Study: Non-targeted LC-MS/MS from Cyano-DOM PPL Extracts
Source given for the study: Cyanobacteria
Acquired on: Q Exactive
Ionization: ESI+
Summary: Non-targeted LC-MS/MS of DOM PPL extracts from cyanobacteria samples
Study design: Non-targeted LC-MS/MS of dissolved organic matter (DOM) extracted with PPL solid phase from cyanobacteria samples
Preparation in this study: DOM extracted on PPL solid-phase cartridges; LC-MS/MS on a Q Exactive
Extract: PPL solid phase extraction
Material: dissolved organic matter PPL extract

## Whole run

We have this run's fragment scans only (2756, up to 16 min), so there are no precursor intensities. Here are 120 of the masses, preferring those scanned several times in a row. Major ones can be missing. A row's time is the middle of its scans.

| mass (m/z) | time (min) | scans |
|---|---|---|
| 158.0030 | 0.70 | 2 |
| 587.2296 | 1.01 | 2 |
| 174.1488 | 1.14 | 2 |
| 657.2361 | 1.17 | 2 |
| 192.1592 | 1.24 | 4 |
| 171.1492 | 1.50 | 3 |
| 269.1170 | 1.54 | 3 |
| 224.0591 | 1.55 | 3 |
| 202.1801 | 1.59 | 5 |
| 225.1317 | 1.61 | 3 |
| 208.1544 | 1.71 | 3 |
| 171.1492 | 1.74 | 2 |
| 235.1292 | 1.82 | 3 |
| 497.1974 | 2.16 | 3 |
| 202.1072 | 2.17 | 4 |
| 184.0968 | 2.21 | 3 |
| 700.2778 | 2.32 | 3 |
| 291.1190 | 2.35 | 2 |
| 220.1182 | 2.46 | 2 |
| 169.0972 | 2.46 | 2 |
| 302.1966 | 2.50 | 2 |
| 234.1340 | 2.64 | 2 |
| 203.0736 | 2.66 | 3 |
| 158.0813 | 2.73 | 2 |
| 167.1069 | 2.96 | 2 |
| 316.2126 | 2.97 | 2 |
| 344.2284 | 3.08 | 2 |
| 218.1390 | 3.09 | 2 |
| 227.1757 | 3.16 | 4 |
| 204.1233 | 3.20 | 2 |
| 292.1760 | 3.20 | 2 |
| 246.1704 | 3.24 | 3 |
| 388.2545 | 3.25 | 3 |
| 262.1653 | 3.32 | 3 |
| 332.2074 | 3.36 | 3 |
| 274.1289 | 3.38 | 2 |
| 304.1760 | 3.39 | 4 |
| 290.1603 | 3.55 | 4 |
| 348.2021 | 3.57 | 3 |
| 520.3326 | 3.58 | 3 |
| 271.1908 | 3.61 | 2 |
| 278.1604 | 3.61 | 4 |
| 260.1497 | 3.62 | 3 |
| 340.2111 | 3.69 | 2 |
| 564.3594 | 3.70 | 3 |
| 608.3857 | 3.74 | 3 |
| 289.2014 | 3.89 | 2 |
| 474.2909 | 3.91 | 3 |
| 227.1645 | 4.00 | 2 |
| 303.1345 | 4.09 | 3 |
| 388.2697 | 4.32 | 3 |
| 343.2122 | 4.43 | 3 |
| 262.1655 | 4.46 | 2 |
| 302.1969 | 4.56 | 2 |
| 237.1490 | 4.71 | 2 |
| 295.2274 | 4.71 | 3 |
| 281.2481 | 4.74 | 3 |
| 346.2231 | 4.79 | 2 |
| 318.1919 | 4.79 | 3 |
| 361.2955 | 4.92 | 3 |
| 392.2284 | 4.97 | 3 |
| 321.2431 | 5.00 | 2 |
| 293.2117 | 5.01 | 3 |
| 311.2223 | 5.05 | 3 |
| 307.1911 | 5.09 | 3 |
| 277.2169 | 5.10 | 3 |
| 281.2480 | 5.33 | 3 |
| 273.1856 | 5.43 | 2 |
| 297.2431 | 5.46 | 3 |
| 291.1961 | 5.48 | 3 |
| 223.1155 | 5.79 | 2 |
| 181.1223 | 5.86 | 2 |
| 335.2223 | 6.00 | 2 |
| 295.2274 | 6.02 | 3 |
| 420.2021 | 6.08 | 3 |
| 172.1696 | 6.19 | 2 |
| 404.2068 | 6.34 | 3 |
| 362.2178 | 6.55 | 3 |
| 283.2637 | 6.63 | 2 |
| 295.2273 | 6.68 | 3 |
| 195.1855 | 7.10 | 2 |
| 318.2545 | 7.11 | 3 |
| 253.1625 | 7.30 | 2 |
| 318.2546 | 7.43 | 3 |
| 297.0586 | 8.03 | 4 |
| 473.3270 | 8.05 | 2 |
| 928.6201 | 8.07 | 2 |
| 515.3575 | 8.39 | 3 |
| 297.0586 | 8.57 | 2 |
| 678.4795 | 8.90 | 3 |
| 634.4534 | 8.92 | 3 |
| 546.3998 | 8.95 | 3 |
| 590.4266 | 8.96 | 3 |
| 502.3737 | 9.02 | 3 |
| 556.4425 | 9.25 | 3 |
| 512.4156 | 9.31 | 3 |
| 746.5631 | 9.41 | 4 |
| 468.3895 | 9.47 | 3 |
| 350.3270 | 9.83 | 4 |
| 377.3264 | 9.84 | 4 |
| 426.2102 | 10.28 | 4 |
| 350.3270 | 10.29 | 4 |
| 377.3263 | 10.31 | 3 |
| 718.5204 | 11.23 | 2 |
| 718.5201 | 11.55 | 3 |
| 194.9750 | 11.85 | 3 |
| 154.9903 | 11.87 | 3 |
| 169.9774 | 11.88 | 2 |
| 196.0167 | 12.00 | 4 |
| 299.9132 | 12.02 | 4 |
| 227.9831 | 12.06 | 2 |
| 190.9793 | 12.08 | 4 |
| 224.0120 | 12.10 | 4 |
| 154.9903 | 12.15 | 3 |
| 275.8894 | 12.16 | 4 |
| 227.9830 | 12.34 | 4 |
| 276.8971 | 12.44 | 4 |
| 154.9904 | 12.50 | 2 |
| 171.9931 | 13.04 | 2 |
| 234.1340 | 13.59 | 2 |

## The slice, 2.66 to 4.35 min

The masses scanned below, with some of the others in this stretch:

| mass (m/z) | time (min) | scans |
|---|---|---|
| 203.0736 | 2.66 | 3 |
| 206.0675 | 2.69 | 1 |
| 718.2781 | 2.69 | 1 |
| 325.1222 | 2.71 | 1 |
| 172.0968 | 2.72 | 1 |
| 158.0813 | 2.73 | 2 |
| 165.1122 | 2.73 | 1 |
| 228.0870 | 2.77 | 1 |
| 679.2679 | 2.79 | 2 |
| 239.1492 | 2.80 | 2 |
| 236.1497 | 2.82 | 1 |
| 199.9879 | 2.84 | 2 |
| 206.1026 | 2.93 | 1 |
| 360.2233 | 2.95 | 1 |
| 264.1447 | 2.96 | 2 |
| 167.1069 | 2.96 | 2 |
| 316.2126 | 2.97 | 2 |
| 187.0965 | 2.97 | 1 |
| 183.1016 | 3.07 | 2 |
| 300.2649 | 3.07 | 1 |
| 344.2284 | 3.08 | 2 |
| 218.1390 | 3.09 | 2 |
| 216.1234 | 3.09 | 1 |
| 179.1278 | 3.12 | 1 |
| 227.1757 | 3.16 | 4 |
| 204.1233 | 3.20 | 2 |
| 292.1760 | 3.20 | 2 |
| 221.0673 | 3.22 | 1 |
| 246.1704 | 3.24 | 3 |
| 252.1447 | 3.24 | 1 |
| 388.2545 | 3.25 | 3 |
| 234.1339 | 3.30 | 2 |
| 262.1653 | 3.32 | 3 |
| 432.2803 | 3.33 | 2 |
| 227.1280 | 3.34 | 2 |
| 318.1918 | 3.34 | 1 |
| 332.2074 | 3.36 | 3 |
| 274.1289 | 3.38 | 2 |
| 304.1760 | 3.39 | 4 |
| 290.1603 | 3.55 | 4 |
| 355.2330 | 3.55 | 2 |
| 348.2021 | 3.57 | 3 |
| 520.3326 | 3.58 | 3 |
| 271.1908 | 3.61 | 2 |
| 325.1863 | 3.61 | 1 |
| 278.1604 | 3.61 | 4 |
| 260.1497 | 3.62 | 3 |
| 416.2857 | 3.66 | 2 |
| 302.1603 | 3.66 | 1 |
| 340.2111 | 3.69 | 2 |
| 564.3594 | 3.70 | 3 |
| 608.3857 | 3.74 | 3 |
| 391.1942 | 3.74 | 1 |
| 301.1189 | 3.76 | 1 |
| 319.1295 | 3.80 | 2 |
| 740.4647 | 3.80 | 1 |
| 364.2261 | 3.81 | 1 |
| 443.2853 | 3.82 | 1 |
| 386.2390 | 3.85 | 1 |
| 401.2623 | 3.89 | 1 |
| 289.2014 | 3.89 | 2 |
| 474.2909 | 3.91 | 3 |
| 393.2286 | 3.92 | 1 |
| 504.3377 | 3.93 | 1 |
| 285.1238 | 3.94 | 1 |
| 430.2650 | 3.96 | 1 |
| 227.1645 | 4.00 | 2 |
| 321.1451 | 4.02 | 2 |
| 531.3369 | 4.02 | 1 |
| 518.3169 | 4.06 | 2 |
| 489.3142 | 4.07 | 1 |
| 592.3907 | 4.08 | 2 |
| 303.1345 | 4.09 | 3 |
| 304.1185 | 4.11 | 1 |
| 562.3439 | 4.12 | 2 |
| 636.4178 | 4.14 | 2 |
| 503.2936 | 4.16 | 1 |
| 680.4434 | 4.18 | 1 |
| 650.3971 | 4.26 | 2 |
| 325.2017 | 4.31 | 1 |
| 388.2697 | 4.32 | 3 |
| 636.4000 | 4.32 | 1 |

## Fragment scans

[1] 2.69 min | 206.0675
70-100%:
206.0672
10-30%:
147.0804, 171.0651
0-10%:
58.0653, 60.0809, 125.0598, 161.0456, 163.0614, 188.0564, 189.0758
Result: Tentative composition C8H8N5O2+. This spectrum alone may not be enough to confirm it.

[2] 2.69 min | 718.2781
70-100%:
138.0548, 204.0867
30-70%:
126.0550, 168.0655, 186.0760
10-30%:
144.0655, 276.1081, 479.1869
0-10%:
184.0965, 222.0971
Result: C28H48NO20+; most likely C28H47NO20 as [M+H]+. No structure assigned. Confidence 0.89.
Annotated peaks:
  126.0550: C6H8NO2+
  138.0548: C7H8NO2+
  144.0655: C6H10NO3+
  168.0655: C8H10NO3+
  184.0965: C9H14NO3+
  186.0760: C8H12NO4+
  204.0867: C8H14NO5+
  222.0971: C8H16NO6+
  276.1081: C11H18NO7+

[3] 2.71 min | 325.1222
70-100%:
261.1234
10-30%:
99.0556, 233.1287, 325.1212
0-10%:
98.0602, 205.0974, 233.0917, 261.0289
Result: C15H21N2O4S+; most likely C15H20N2O4S as [M+H]+. No structure assigned. Confidence 0.78.
Annotated peaks:
  98.0602: C5H8NO+
  99.0556: C4H7N2O+
  205.0974: C11H13N2O2+
  233.0917: C12H13N2O3+ loss of C3H8OS
  233.1287: C13H17N2O2+ loss of C2H4O2S
  261.1234: C14H17N2O3+ loss of CH4OS
  325.1212: C15H21N2O4S+ (precursor)

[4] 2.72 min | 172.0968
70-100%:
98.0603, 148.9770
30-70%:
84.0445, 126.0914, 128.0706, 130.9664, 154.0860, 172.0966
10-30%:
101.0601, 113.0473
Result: Tentative composition C8H14NO3+. Confidence 0.71.
Annotated peaks:
  84.0445: C4H6NO+ loss of C4H8O2
  98.0603: C5H8NO+ loss of C3H6O2
  101.0601: C5H9O2+ loss of C3H5NO
  126.0914: C7H12NO+ loss of CH2O2
  128.0706: C6H10NO2+ loss of C2H4O
  154.0860: C8H12NO2+ loss of H2O
  172.0966: C8H14NO3+ (precursor)

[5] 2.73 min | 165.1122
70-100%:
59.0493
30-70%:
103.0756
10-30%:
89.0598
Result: [M+H]+ of C7H16O4, probably Triethylene glycol monomethyl ether, COCCOCCOCCO. Confidence 0.75. Class: Organooxygen compounds.
Annotated peaks:
  59.0493: C3H7O+
  89.0598: C4H9O2+ loss of C3H8O2
  103.0756: C5H11O2+ from *CCOCCOC
Possible structures for C7H16O4 [M+H]+ (probability):
  0.75 Triethylene glycol monomethyl ether, COCCOCCOCCO
  0.25 other

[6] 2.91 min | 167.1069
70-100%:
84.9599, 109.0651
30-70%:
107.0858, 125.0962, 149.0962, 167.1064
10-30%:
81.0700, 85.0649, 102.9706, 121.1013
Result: C10H15O2+; most likely C10H14O2 as [M+H]+. No structure assigned. Confidence 0.83.
Annotated peaks:
  81.0700: C6H9+ loss of C4H6O2
  85.0649: C5H9O+ loss of C5H6O
  107.0858: C8H11+ loss of C2H4O2
  109.0651: C7H9O+ loss of C3H6O
  121.1013: C9H13+ loss of CH2O2
  125.0962: C8H13O+ loss of C2H2O
  149.0962: C10H13O+ loss of H2O
  167.1064: C10H15O2+ (precursor)

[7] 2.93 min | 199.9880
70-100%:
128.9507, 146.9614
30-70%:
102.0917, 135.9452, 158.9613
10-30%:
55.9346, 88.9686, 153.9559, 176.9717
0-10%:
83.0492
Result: Reads as inorganic or metal-containing ion. Confidence 0.80.

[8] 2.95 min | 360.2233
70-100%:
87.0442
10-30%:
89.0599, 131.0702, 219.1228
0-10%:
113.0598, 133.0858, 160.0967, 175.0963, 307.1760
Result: Tentative composition C14H34NO9+. This ion alone may not settle the call. Confidence 0.75.
Annotated peaks:
  87.0442: C4H7O2+
  89.0599: C4H9O2+
  113.0598: C6H9O2+
  131.0702: C6H11O3+
  133.0858: C6H13O3+
  160.0967: C7H14NO3+
  175.0963: C8H15O4+
  307.1760: C14H27O7+ loss of 2 H2O + NH3

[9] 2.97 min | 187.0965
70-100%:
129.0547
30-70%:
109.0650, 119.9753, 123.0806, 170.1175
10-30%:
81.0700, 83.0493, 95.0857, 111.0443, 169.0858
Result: C9H15O4+; most likely C9H14O4 as [M+H]+. No structure assigned. Confidence 0.71.
Annotated peaks:
  81.0700: C6H9+
  83.0493: C5H7O+
  95.0857: C7H11+ loss of C2H4O4
  109.0650: C7H9O+ loss of C2H6O3
  111.0443: C6H7O2+ loss of C3H8O2
  123.0806: C8H11O+ loss of CH2O2 + H2O
  129.0547: C6H9O3+ loss of C3H6O
  169.0858: C9H13O3+ loss of H2O

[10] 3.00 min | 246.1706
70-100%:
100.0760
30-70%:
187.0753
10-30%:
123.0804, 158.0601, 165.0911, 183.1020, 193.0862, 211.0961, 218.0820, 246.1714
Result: Composition C12H24NO4+; not identified further. This scan alone may not settle the call. Confidence 0.93.
Annotated peaks:
  123.0804: C8H11O+
  165.0911: C10H13O2+
  183.1020: C10H15O3+
  246.1714: C12H24NO4+ (precursor)

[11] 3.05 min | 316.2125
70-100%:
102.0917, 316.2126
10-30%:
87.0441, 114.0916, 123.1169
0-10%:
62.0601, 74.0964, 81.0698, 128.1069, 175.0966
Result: Tentatively COC(=O)CCC(=O)OCCN1C(C)(C)CC(O)CC1(C)C (C16H29NO5, [M+H]+). Confidence 0.62.
Annotated peaks:
  62.0601: C2H8NO+
  74.0964: C4H12N+
  81.0698: C6H9+
  87.0441: C4H7O2+
  102.0917: C5H12NO+
  114.0916: C6H12NO+
  123.1169: C9H15+
  128.1069: C7H14NO+
  175.0966: C8H15O4+
  316.2126: C16H30NO5+ (precursor)
Possible structures for C16H29NO5 [M+H]+ (probability):
  0.62 COC(=O)CCC(=O)OCCN1C(C)(C)CC(O)CC1(C)C
  0.38 other

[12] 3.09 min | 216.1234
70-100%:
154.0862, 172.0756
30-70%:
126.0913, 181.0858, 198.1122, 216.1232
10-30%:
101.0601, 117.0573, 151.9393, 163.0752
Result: C10H18NO4+; most likely C10H17NO4 as [M+H]+. No structure assigned. Confidence 0.83.
Annotated peaks:
  101.0601: C5H9O2+
  117.0573: C8H7N+•
  126.0913: C7H12NO+ loss of C3H6O3
  154.0862: C8H12NO2+ loss of C2H6O2
  163.0752: C10H11O2+ loss of 2 H2O + NH3
  181.0858: C10H13O3+ loss of H2O + NH3
  198.1122: C10H16NO3+ loss of H2O
  216.1232: C10H18NO4+ (precursor)

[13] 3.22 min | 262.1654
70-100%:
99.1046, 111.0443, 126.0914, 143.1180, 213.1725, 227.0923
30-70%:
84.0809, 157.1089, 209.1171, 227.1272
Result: Tentative composition C12H24NO5+. Confidence 0.65.
Annotated peaks:
  111.0443: C6H7O2+
  209.1171: C12H17O3+ loss of 2 H2O + NH3
  227.1272: C12H19O4+ loss of H2O + NH3

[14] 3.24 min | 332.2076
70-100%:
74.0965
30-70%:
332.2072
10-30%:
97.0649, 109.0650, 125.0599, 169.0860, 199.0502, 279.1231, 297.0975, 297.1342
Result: Composition C16H30NO6+; not identified further. This scan alone may not settle the call. Confidence 0.95.
Annotated peaks:
  97.0649: C6H9O+
  109.0650: C7H9O+
  125.0599: C7H9O2+
  169.0860: C9H13O3+
  332.2072: C16H30NO6+ (precursor)

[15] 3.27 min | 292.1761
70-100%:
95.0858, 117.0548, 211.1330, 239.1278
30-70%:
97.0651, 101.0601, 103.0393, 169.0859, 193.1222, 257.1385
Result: C13H26NO6+; most likely C13H22O6 as [M+NH4]+. No structure assigned. Confidence 0.83.
Annotated peaks:
  95.0858: C7H11+
  97.0651: C6H9O+
  101.0601: C5H9O2+
  103.0393: C4H7O3+
  117.0548: C5H9O3+
  193.1222: C12H17O2+
  211.1330: C12H19O3+
  239.1278: C13H19O4+ loss of 2 H2O + NH3
  257.1385: C13H21O5+ loss of H2O + NH3

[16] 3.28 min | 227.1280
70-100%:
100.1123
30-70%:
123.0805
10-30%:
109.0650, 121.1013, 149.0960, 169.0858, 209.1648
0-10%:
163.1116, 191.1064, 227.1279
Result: C12H19O4+; most likely C12H18O4 as [M+H]+. No structure assigned.

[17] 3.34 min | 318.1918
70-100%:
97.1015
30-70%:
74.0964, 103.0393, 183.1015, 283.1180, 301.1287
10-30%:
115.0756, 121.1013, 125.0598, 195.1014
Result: Tentative composition C15H28NO6+. Confidence 0.89.
Annotated peaks:
  97.1015: C7H13+
  103.0393: C4H7O3+
  115.0756: C6H11O2+
  121.1013: C9H13+
  125.0598: C7H9O2+
  183.1015: C10H15O3+

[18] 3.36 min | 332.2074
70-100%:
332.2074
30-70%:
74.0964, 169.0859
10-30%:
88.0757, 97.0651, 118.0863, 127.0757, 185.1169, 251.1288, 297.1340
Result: Composition C16H30NO6+; not identified further. This scan alone may not settle the call. Confidence 0.91.
Annotated peaks:
  97.0651: C6H9O+
  127.0757: C7H11O2+
  169.0859: C9H13O3+
  185.1169: C10H17O3+
  251.1288: C14H19O4+
  332.2074: C16H30NO6+ (precursor)

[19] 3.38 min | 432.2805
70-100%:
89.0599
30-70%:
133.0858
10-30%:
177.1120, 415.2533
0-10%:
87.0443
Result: [M+NH4]+ of C18H38O10, probably Nonaethylene glycol, OCCOCCOCCOCCOCCOCCOCCOCCOCCO. Confidence 0.88. Class: Organooxygen compounds.
Annotated peaks:
  87.0443: C4H7O2+
  89.0599: C4H9O2+ from *CCOCCO
  133.0858: C6H13O3+ from *CCOCCOCCO
  177.1120: C8H17O4+ from *CCOCCOCCOCCO
  415.2533: C18H39O10+ loss of NH3
Possible structures for C18H38O10 [M+NH4]+ (probability):
  0.88 Nonaethylene glycol, OCCOCCOCCOCCOCCOCCOCCOCCOCCO
  0.12 other

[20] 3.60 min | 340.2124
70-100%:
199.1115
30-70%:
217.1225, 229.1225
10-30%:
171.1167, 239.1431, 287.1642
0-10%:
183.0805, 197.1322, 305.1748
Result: Tentative composition C18H30NO5+. Some main peaks are unassigned, so the spectrum may be mixed.

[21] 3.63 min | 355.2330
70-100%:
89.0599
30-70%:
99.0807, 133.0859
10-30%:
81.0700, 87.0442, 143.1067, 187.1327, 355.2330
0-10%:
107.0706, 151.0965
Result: C16H35O8+; most likely C16H34O8 as [M+H]+. No structure assigned. Confidence 0.92. Class: Organooxygen compounds. This scan alone may not settle the call.
Annotated peaks:
  81.0700: C6H9+
  87.0442: C4H7O2+
  89.0599: C4H9O2+
  99.0807: C6H11O+
  107.0706: C4H11O3+
  133.0859: C6H13O3+
  143.1067: C8H15O2+
  151.0965: C6H15O4+
  187.1327: C10H19O3+
  355.2330: C16H35O8+ (precursor)
Possible structures for C16H34O8 [M+H]+ (probability):
  0.13 CCC(CO)(COCCOCCO)COCCOCCOCCO (in silico)
  0.87 other

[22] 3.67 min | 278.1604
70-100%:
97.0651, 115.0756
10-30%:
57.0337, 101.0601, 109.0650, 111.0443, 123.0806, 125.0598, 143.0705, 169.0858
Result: C12H24NO6+; most likely C12H20O6 as [M+NH4]+. No structure assigned. Confidence 0.90.
Annotated peaks:
  57.0337: C3H5O+
  97.0651: C6H9O+
  101.0601: C5H9O2+
  109.0650: C7H9O+
  111.0443: C6H7O2+
  115.0756: C6H11O2+
  123.0806: C8H11O+
  125.0598: C7H9O2+
  143.0705: C7H11O3+
  169.0858: C9H13O3+

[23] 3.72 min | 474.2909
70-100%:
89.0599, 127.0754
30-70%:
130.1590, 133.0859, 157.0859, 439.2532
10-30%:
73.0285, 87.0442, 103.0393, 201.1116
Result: Tentative composition C20H44NO11+. This scan alone may not settle the call. Confidence 0.80.
Annotated peaks:
  73.0285: C3H5O2+
  87.0442: C4H7O2+
  89.0599: C4H9O2+
  103.0393: C4H7O3+
  127.0754: C7H11O2+
  133.0859: C6H13O3+
  157.0859: C8H13O3+
  201.1116: C10H17O4+
  439.2532: C20H39O10+ loss of H2O + NH3

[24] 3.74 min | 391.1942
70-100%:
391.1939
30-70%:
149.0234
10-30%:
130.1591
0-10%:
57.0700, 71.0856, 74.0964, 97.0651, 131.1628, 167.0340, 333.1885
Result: C16H32NaO9+; most likely C16H32O9 as [M+Na]+. No structure assigned. This ion alone may not settle the call. Confidence 0.76.
Annotated peaks:
  57.0700: C4H9+
  71.0856: C5H11+
  97.0651: C6H9O+
  149.0234: C8H5O3+
  167.0340: C8H7O4+
  333.1885: C14H30NaO7+ loss of C2H2O2
  391.1939: C16H32NaO9+ (precursor)

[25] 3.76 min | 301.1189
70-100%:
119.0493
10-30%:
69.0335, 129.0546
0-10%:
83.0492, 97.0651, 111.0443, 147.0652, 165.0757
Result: C16H17N2O4+; most likely C16H16N2O4 as [M+H]+. No structure assigned. Confidence 0.79.
Annotated peaks:
  69.0335: C4H5O+
  83.0492: C5H7O+
  97.0651: C6H9O+
  111.0443: C6H7O2+
  119.0493: C8H7O+
  129.0546: C6H9O3+
  147.0652: C6H11O4+

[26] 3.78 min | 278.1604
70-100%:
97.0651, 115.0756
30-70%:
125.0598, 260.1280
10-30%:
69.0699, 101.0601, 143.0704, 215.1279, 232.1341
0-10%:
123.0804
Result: C12H24NO6+; most likely C12H20O6 as [M+NH4]+. No structure assigned. Confidence 0.89.
Annotated peaks:
  69.0699: C5H9+
  97.0651: C6H9O+
  101.0601: C5H9O2+
  115.0756: C6H11O2+
  123.0804: C8H11O+
  125.0598: C7H9O2+
  143.0704: C7H11O3+
  215.1279: C11H19O4+ loss of CH5NO2

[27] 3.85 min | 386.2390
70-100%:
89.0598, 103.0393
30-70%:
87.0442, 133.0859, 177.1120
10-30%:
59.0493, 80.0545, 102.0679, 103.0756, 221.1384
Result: C16H36NO9+; most likely C16H32O9 as [M+NH4]+. No structure assigned. Confidence 0.80.
Annotated peaks:
  59.0493: C3H7O+
  87.0442: C4H7O2+
  89.0598: C4H9O2+
  103.0393: C4H7O3+
  103.0756: C5H11O2+
  133.0859: C6H13O3+
  177.1120: C8H17O4+
  221.1384: C10H21O5+
Possible structures for C16H32O9 [M+NH4]+ (probability):
  0.10 CCOC(=O)COCCOCCOCCOCCOCCOCCO
  0.90 other

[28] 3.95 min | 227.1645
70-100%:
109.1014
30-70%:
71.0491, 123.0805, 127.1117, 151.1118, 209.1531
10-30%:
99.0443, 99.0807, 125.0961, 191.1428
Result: C13H23O3+; most likely C13H22O3 as [M+H]+. No structure assigned. Confidence 0.88.
Annotated peaks:
  71.0491: C4H7O+
  99.0443: C5H7O2+
  99.0807: C6H11O+
  109.1014: C8H13+
  123.0805: C8H11O+
  125.0961: C8H13O+
  127.1117: C8H15O+
  151.1118: C10H15O+ loss of C3H8O2
  191.1428: C13H19O+ loss of 2 H2O
  209.1531: C13H21O2+ loss of H2O
Possible structures for C13H22O3 [M+H]+ (probability):
  0.19 6,6-dimethyl-2,5,10-undecanetrione, CC(=O)CCCC(C)(C)C(=O)CCC(C)=O
  0.81 other

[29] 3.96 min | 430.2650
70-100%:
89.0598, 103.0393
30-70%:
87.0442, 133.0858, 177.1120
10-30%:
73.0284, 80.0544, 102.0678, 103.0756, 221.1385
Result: C18H40NO10+; most likely C18H36O10 as [M+NH4]+. No structure assigned. Confidence 0.86.
Annotated peaks:
  73.0284: C3H5O2+
  87.0442: C4H7O2+
  89.0598: C4H9O2+
  103.0393: C4H7O3+
  103.0756: C5H11O2+
  133.0858: C6H13O3+
  177.1120: C8H17O4+
  221.1385: C10H21O5+
Possible structures for C18H36O10 [M+NH4]+ (probability):
  0.06 CCOC(=O)COCCOCCOCCOCCOCCOCCOCCO
  0.06 COC(=O)CCOCCOCCOCCOCCOCCOCCOCCO
  0.88 other

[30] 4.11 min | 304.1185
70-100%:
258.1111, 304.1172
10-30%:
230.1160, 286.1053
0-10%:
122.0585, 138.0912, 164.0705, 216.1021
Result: Composition C16H18NO5+; not identified further. Confidence 1.00.
Annotated peaks:
  138.0912: C8H12NO+
  164.0705: C9H10NO2+
  216.1021: C13H14NO2+ loss of C3H4O3
  258.1111: C15H16NO3+ loss of CH2O2
  304.1172: C16H18NO5+ (precursor)

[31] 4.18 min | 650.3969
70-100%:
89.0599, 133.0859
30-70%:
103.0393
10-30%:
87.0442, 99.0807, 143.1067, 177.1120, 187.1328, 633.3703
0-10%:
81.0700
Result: C28H60NO15+; most likely C28H56O15 as [M+NH4]+. No structure assigned. Confidence 0.96.
Annotated peaks:
  81.0700: C6H9+
  87.0442: C4H7O2+
  89.0599: C4H9O2+
  99.0807: C6H11O+
  103.0393: C4H7O3+
  133.0859: C6H13O3+
  143.1067: C8H15O2+
  177.1120: C8H17O4+
  187.1328: C10H19O3+
  633.3703: C28H57O15+ loss of NH3

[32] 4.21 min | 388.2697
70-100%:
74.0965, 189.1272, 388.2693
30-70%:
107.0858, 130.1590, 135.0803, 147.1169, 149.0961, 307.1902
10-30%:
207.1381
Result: Tentative composition C20H38NO6+. Confidence 0.82.
Annotated peaks:
  107.0858: C8H11+
  135.0803: C9H11O+
  147.1169: C11H15+
  149.0961: C10H13O+
  189.1272: C13H17O+
  207.1381: C13H19O2+
  307.1902: C18H27O4+
  388.2693: C20H38NO6+ (precursor)

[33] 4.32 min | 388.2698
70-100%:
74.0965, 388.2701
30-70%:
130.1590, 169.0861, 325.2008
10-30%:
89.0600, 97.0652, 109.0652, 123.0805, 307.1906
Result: Tentative composition C20H38NO6+. This scan alone may not settle the call. Confidence 0.75.
Annotated peaks:
  89.0600: C4H9O2+
  97.0652: C6H9O+
  109.0652: C7H9O+
  123.0805: C8H11O+
  169.0861: C9H13O3+
  307.1906: C18H27O4+
  325.2008: C18H29O5+
  388.2701: C20H38NO6+ (precursor)

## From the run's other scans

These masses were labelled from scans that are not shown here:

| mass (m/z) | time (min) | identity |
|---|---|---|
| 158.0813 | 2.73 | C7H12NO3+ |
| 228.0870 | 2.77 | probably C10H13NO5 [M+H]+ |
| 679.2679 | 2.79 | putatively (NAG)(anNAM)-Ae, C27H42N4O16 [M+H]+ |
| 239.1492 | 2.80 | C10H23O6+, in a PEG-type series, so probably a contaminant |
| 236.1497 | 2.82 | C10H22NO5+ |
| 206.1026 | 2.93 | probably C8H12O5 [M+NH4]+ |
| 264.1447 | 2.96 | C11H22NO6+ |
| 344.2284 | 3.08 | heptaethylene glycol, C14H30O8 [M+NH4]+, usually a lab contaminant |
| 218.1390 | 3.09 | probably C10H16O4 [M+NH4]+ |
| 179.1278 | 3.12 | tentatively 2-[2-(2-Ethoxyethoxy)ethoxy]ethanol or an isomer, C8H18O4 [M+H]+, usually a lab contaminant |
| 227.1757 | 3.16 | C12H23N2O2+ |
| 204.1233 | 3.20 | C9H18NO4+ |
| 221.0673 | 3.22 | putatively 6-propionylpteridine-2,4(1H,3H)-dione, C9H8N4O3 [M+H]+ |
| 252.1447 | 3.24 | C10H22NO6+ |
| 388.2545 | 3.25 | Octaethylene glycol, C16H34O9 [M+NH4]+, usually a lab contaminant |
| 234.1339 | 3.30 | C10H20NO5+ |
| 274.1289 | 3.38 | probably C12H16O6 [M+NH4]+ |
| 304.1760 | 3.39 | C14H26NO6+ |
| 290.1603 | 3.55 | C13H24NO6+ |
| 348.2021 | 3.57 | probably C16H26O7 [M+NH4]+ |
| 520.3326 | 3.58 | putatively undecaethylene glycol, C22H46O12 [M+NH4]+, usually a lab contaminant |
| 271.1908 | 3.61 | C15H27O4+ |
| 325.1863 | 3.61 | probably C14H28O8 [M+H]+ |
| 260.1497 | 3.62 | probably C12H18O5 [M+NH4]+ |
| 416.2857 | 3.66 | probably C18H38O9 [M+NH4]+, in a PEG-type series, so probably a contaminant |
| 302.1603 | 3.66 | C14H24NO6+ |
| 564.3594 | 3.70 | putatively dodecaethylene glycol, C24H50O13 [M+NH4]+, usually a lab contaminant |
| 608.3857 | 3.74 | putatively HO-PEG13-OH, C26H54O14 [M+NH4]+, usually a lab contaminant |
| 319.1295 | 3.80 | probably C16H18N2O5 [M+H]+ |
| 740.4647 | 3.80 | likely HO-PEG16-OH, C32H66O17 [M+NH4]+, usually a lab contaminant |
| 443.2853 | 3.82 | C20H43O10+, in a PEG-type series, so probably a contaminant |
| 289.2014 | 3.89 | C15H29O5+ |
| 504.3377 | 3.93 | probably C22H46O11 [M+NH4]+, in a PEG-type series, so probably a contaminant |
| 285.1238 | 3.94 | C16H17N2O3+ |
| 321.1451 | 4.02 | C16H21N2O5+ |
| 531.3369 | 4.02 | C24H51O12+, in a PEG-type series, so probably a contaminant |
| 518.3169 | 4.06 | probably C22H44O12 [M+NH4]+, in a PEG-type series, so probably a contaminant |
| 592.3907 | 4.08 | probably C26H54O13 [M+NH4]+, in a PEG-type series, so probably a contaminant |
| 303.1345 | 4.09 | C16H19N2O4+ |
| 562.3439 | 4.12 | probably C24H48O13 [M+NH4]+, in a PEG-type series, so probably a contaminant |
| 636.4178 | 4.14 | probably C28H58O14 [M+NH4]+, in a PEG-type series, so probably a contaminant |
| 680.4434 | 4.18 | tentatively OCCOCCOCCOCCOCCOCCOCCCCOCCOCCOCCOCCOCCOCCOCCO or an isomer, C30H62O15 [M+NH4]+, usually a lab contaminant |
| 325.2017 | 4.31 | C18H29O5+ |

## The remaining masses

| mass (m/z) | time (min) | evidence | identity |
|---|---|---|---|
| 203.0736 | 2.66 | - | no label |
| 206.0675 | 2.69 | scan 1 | tentatively C8H8N5O2+ |
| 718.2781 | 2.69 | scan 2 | probably C28H47NO20 [M+H]+ |
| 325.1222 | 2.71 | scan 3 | probably C15H20N2O4S [M+H]+ |
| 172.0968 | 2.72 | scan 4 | tentatively C8H14NO3+ |
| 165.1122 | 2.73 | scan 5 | likely Triethylene glycol monomethyl ether, C7H16O4 [M+H]+, usually a lab contaminant |
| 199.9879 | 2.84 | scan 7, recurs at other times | probably an inorganic or metal-containing ion (perhaps background, or a peak's tail) |
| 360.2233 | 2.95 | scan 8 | tentatively C14H34NO9+ |
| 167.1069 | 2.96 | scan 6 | probably C10H14O2 [M+H]+ |
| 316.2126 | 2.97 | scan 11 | tentatively COC(=O)CCC(=O)OCCN1C(C)(C)CC(O)CC1(C)C, C16H29NO5 [M+H]+, usually a lab contaminant |
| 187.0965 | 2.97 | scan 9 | probably C9H14O4 [M+H]+ |
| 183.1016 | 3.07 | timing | probably [M+H-H2O]+ of the molecule that gives 218.1390 (C10H16O4) |
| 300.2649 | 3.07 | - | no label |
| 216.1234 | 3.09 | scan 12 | probably C10H17NO4 [M+H]+ |
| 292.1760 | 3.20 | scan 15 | probably C13H22O6 [M+NH4]+ |
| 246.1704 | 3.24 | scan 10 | probably C12H24NO4+ |
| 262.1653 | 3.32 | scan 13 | tentatively C12H24NO5+ |
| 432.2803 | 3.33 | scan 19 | likely Nonaethylene glycol, C18H38O10 [M+NH4]+, usually a lab contaminant |
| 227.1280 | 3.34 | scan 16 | probably C12H18O4 [M+H]+ |
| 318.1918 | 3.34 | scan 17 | tentatively C15H28NO6+ |
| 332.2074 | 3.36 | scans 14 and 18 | probably C16H30NO6+ |
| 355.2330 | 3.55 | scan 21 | probably C16H34O8 [M+H]+, in a PEG-type series, so probably a contaminant |
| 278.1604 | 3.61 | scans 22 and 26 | probably C12H20O6 [M+NH4]+ |
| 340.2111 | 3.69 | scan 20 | tentatively C18H30NO5+ (the spectrum may be mixed) |
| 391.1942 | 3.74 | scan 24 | probably C16H32O9 [M+Na]+ |
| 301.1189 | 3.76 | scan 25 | probably C16H16N2O4 [M+H]+ |
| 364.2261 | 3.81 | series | probably an ethoxylated polymer, in a series 44.026 Da apart in neutral mass |
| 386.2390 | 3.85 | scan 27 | probably C16H32O9 [M+NH4]+, in a PEG-type series, so probably a contaminant |
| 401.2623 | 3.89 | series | probably an ethoxylated polymer, in a series 44.026 Da apart in neutral mass |
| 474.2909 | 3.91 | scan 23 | tentatively C20H44NO11+, in a PEG-type series, so probably a contaminant |
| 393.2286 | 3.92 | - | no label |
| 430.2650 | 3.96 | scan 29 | probably C18H36O10 [M+NH4]+, in a PEG-type series, so probably a contaminant |
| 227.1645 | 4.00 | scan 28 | probably C13H22O3 [M+H]+ |
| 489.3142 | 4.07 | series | probably an ethoxylated polymer, in a series 44.026 Da apart in neutral mass |
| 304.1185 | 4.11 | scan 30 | C16H18NO5+ |
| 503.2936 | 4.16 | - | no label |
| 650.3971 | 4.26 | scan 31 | probably C28H56O15 [M+NH4]+ |
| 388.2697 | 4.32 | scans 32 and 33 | tentatively C20H38NO6+ |
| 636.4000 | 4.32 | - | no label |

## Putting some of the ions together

- At 3.09 min, 2 masses probably come from one molecule, C10H16O4: 218.1390 [M+NH4]+ and 183.1016 [M+H-H2O]+.